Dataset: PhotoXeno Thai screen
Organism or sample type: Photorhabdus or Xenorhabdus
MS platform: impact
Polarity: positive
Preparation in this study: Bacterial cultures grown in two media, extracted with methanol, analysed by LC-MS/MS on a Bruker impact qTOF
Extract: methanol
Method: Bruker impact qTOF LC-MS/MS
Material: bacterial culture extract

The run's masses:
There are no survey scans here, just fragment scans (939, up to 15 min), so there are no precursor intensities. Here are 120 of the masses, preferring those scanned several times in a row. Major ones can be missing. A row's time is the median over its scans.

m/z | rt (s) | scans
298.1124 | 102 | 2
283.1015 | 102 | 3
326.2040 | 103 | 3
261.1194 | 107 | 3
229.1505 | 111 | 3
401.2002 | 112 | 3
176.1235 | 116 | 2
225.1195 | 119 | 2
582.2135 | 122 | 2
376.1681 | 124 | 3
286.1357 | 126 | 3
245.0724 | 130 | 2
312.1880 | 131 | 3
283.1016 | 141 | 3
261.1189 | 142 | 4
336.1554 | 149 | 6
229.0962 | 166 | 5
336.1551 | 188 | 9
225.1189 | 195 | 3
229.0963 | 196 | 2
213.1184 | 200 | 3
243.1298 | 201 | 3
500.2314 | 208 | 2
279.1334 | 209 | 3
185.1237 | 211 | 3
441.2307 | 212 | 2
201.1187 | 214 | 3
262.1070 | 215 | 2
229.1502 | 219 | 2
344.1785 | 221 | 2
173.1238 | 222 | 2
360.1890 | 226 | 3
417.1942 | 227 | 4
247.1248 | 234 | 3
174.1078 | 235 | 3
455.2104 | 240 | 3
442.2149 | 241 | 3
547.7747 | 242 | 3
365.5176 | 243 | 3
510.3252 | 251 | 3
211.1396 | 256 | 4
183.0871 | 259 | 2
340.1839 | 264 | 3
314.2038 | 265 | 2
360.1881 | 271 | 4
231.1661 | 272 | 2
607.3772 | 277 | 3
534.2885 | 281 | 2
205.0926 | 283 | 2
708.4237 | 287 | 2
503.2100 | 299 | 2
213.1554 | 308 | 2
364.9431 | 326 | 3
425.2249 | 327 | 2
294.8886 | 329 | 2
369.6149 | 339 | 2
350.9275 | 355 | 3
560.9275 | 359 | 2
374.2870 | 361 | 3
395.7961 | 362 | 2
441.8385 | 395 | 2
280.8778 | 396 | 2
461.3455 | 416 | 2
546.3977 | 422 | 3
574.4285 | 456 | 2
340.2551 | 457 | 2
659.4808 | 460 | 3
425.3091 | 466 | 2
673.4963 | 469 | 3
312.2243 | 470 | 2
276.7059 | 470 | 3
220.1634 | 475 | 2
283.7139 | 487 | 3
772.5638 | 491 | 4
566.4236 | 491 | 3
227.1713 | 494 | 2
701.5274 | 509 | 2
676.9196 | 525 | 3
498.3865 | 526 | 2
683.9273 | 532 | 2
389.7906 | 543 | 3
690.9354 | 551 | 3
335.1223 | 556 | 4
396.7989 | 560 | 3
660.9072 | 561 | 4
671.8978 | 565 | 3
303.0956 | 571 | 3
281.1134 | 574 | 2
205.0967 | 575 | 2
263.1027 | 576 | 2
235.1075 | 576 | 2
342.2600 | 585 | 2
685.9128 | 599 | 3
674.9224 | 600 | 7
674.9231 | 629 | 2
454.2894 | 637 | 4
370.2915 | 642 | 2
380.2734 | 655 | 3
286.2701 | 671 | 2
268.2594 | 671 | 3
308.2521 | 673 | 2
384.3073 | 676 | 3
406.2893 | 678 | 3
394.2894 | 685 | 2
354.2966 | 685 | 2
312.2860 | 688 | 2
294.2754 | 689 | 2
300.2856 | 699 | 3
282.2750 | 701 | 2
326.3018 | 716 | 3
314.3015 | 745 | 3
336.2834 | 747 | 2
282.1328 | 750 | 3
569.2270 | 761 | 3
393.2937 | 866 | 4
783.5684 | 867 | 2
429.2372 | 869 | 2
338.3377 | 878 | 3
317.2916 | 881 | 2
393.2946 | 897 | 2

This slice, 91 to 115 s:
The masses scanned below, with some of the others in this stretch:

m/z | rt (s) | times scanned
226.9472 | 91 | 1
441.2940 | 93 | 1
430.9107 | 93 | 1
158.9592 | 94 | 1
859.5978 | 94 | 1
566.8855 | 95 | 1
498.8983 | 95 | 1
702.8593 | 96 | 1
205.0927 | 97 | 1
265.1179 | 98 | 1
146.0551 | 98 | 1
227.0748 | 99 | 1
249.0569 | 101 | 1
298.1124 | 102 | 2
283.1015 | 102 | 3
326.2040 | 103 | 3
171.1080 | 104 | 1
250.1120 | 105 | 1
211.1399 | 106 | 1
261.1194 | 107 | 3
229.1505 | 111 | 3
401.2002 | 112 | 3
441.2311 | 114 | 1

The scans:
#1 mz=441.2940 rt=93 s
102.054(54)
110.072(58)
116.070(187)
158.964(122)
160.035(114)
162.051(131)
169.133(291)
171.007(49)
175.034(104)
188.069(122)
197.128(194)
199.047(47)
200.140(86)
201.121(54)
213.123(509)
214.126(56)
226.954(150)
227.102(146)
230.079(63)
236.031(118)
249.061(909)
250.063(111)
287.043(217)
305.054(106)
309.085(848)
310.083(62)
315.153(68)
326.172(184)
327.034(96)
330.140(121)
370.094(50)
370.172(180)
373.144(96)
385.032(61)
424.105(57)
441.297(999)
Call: Low-mass fragments fit 116.070 C5H10NO2+, 102.054 C4H8NO2+. No confident formula. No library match.

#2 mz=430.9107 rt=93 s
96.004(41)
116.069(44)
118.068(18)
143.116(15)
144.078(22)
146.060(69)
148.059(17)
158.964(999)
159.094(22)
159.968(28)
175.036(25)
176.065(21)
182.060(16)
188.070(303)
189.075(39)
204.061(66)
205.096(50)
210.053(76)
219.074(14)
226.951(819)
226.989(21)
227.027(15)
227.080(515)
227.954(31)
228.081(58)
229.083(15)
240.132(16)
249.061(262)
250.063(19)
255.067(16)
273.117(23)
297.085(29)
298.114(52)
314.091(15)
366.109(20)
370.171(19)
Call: Likely salt cluster ion. A better scan would help confirm this.

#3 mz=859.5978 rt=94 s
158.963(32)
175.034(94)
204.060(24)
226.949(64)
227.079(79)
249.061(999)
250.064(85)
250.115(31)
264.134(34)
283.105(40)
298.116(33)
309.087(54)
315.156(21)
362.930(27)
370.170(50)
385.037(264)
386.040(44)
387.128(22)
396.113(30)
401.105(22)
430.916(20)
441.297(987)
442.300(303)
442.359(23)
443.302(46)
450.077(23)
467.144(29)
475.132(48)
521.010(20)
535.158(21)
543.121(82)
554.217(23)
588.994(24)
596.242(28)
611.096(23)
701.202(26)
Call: Composition C52H84NaO8+; not identified further. A better scan would help confirm this.
Assigned peaks:
249.061 C9H13O8+
175.034 C8H8NaO3+

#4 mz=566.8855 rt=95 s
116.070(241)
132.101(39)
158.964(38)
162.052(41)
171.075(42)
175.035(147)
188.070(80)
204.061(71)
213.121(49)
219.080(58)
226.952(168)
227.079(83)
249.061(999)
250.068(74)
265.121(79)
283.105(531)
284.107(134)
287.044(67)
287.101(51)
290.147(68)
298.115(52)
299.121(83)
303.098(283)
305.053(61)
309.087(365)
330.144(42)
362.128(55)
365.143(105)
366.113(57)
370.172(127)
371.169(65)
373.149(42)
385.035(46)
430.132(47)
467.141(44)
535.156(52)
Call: Likely salt cluster ion. A better scan would help confirm this.

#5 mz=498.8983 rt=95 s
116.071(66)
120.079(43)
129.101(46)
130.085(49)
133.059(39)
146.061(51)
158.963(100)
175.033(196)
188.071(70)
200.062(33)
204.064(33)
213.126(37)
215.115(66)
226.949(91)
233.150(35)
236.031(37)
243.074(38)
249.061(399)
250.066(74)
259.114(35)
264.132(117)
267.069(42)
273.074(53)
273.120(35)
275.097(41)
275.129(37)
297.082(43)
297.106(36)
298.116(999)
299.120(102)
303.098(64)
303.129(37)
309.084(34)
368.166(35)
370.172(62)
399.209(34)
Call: Likely salt cluster ion. A better scan would help confirm this.

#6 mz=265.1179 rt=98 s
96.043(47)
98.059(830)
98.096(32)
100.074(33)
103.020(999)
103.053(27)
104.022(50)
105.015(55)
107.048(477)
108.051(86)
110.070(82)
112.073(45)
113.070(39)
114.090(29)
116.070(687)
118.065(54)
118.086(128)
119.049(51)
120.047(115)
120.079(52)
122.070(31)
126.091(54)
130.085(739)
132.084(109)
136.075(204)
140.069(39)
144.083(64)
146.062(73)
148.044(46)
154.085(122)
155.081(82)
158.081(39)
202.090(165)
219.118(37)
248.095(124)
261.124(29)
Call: Best ion formula, uncertain: C10H21N2O4S+. A better scan would help confirm this.
Assigned peaks:
248.095 C10H18NO4S+ (NH3 lost)
202.090 C9H16NO2S+ (CH5NO2 lost)
155.081 C7H11N2O2+
154.085 C8H12NO2+
146.062 C6H12NOS+
144.083 C7H14NS+
136.075 C8H10NO+
132.084 C6H14NS+
130.085 C6H12NO2+
126.091 C7H12NO+
120.079 C8H10N+
120.047 C4H10NOS+
119.049 C8H7O+
118.086 C5H12NO2+
118.065 C8H8N+
116.070 C5H10NO2+
112.073 C6H10NO+
107.048 C7H7O+
103.020 C4H7OS+
98.059 C5H8NO+
96.043 C5H6NO+

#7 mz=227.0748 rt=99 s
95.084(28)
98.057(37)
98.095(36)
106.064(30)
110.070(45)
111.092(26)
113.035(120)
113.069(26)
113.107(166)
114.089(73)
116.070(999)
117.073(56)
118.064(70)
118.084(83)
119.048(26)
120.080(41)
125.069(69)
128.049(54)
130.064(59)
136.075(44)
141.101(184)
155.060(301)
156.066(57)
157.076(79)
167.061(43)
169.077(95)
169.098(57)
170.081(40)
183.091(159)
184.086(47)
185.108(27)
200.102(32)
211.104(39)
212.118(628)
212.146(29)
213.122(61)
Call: Tentatively Tryptophan, NC(Cc1c[nH]c2ccccc12)C(=O)O (C11H12N2O2, [M+Na]+). Another ion of the same compound would help confirm this.
Assigned peaks:
169.077 C11H9N2+
167.061 C11H7N2+
157.076 C10H9N2+ (CH3NaO2 lost)
155.060 C10H7N2+
136.075 C8H10NO+ (C3H2NNaO lost)
130.064 C9H8N+ (C2H4NNaO2 lost)
128.049 C9H6N+ (C2H6NNaO2 lost)
120.080 C8H10N+
116.070 C5H10NO2+

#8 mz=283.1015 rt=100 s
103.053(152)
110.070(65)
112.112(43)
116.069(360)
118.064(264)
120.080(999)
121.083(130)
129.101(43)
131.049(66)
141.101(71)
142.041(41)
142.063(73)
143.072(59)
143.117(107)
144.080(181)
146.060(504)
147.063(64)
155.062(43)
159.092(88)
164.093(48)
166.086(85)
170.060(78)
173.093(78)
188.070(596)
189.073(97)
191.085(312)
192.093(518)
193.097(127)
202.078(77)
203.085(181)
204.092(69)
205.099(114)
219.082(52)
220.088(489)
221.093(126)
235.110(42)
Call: [M+Na]+ of C14H16N2O3; a weak lead is cyclo(tyrosyl-prolyl), O=C1NC(Cc2ccc(O)cc2)C(=O)N2CCCC12 or something close to it. Another ion of the same compound would help confirm this.
Assigned peaks:
188.070 C11H10NO2+ (C3H6NNaO lost)
170.060 C11H8NO+
166.086 C9H12NO2+
159.092 C10H11N2+
146.060 C9H8NO+
144.080 C10H10N+
141.101 C7H13N2O+
131.049 C9H7O+
120.080 C8H10N+
116.069 C5H10NO2+

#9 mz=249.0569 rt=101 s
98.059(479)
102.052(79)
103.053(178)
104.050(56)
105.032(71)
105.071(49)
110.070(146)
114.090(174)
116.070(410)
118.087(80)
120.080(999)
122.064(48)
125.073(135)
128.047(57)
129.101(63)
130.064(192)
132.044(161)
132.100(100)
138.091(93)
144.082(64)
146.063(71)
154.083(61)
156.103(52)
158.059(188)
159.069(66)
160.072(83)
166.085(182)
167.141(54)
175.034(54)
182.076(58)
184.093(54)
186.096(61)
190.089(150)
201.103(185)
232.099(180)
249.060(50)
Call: Comes out with scan 7, and the two masses fit one molecule, C11H12N2O2, as [M+Na]+ there and [M+2Na-H]+ here. From this scan alone: Low-mass fragments fit 118.087 C5H12NO2+. No confident formula. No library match.

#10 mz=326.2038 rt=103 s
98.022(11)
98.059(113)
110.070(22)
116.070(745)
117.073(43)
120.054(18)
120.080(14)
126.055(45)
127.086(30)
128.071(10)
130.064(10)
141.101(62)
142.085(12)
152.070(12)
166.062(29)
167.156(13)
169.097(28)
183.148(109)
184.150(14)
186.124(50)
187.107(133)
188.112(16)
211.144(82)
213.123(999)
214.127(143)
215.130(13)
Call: [M+H]+ of C16H27N3O4; a weak lead is Ile-Pro-Pro, CCC(C)C(N)C(=O)N1CCCC1C(=O)N1CCCC1C(=O)O or something close to it.
Assigned peaks:
213.123 C10H17N2O3+
211.144 C11H19N2O2+
187.107 C8H15N2O3+
183.148 C10H19N2O+
141.101 C7H13N2O+
126.055 C6H8NO2+
116.070 C5H10NO2+
98.059 C5H8NO+
Structure candidates for C16H27N3O4 [M+H]+, most likely first:
Ile-Pro-Pro, CCC(C)C(N)C(=O)N1CCCC1C(=O)N1CCCC1C(=O)O 38%
Leu-Pro-Pro, CC(C)CC(N)C(=O)N1CCCC1C(=O)N1CCCC1C(=O)O 30%
not listed 32%

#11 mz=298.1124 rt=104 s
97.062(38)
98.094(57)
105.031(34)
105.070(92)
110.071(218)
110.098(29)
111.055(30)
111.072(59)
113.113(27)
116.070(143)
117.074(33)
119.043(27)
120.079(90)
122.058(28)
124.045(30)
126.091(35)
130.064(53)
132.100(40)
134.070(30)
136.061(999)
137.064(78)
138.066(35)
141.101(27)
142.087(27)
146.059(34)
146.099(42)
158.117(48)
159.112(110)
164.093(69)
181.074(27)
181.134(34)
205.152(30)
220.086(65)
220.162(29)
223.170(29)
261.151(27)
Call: Best ion formula, uncertain: C11H16N5O5+.
Assigned peaks:
164.093 C7H10N5+
158.117 C8H16NO2+
136.061 C5H6N5+
130.064 C9H8N+
120.079 C8H10N+
116.070 C5H10NO2+
110.071 C5H8N3+
105.070 C8H9+
98.094 C6H12N+

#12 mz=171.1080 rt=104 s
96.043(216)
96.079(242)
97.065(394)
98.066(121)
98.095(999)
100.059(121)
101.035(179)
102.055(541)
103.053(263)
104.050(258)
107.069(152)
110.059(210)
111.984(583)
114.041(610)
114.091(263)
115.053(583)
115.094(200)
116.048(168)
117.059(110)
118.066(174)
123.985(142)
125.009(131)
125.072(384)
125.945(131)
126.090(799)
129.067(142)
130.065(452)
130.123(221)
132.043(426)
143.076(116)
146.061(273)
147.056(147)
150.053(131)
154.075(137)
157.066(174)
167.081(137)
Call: Mass differences fit C2H4 to 143.076. No confident formula. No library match.

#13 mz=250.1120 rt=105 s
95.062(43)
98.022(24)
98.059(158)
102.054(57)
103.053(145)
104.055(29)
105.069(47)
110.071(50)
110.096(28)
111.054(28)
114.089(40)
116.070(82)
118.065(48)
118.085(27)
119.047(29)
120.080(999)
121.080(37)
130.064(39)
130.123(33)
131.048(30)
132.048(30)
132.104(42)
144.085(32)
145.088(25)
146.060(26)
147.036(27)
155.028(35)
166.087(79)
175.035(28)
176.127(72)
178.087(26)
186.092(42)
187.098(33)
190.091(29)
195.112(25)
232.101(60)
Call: Low-mass fragments fit 116.070 C5H10NO2+, 102.054 C4H8NO2+. Candidate ion formulas, none certain: C10H20NO4S+, score 0.09. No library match.

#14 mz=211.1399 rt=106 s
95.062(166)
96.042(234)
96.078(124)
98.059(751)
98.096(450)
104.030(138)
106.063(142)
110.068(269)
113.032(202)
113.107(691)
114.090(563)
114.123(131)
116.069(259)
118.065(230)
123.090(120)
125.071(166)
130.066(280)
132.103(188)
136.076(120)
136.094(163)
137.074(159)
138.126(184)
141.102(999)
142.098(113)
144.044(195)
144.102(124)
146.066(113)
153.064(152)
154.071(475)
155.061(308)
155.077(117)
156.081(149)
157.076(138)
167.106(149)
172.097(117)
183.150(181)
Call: Mass differences fit C4H8 to 155.077. Low-mass fragments fit 116.069 C5H10NO2+, 113.107 C6H13N2+, 98.096 C6H12N+. No confident formula. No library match.

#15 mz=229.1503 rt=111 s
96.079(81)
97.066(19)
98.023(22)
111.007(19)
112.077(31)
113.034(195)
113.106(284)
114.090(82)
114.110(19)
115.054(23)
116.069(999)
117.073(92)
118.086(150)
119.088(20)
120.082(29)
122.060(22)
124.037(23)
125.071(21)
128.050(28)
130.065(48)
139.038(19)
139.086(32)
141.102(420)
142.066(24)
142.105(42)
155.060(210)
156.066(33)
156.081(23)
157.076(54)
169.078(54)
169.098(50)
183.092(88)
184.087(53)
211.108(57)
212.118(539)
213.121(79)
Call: Low-mass fragments fit 118.086 C5H12NO2+. No confident formula. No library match.

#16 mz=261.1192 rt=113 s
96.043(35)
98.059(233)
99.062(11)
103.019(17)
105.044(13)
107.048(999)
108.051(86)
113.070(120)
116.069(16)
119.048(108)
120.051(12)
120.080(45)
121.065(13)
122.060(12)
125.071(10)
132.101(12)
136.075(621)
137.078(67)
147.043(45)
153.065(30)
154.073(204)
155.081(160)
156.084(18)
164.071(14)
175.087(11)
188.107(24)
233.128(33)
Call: Likely cyclo(tyrosyl-prolyl), O=C1NC(Cc2ccc(O)cc2)C(=O)N2CCCC12 or a close isomer (C14H16N2O3, [M+H]+).
Assigned peaks:
155.081 C7H11N2O2+
147.043 C9H7O2+
136.075 C8H10NO+
120.080 C8H10N+
119.048 C8H7O+
113.070 C5H9N2O+
107.048 C7H7O+
98.059 C5H8NO+

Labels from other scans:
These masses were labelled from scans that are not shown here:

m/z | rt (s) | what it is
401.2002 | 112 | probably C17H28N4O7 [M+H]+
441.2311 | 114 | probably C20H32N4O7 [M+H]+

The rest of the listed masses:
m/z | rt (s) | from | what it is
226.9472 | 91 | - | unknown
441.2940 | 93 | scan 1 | unknown
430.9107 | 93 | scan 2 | probably a salt cluster ion
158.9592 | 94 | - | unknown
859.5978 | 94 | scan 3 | probably C52H84NaO8+
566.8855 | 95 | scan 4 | probably a salt cluster ion
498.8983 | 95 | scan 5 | probably a salt cluster ion
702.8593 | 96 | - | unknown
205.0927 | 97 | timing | probably [M+H]+ of the molecule that gives 227.0748 (tentatively Tryptophan)
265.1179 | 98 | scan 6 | tentatively C10H21N2O4S+
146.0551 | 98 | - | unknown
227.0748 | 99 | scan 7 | tentatively Tryptophan, C11H12N2O2 [M+Na]+
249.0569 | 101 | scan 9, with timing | probably [M+2Na-H]+ of the molecule that gives 227.0748 (tentatively Tryptophan)
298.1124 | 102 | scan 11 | tentatively C11H16N5O5+
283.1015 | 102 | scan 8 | tentatively cyclo(tyrosyl-prolyl) or an isomer, C14H16N2O3 [M+Na]+
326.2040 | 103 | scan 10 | tentatively Ile-Pro-Pro or an isomer, C16H27N3O4 [M+H]+
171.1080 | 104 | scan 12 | unknown
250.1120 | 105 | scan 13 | unknown
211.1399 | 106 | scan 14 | unknown
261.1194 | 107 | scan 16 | likely cyclo(tyrosyl-prolyl) or an isomer, C14H16N2O3 [M+H]+
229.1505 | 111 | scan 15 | unknown

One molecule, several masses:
- At 99 s, 3 masses probably come from one molecule, tentatively Tryptophan (C11H12N2O2): 227.0748 [M+Na]+, 205.0927 [M+H]+ and 249.0569 [M+2Na-H]+.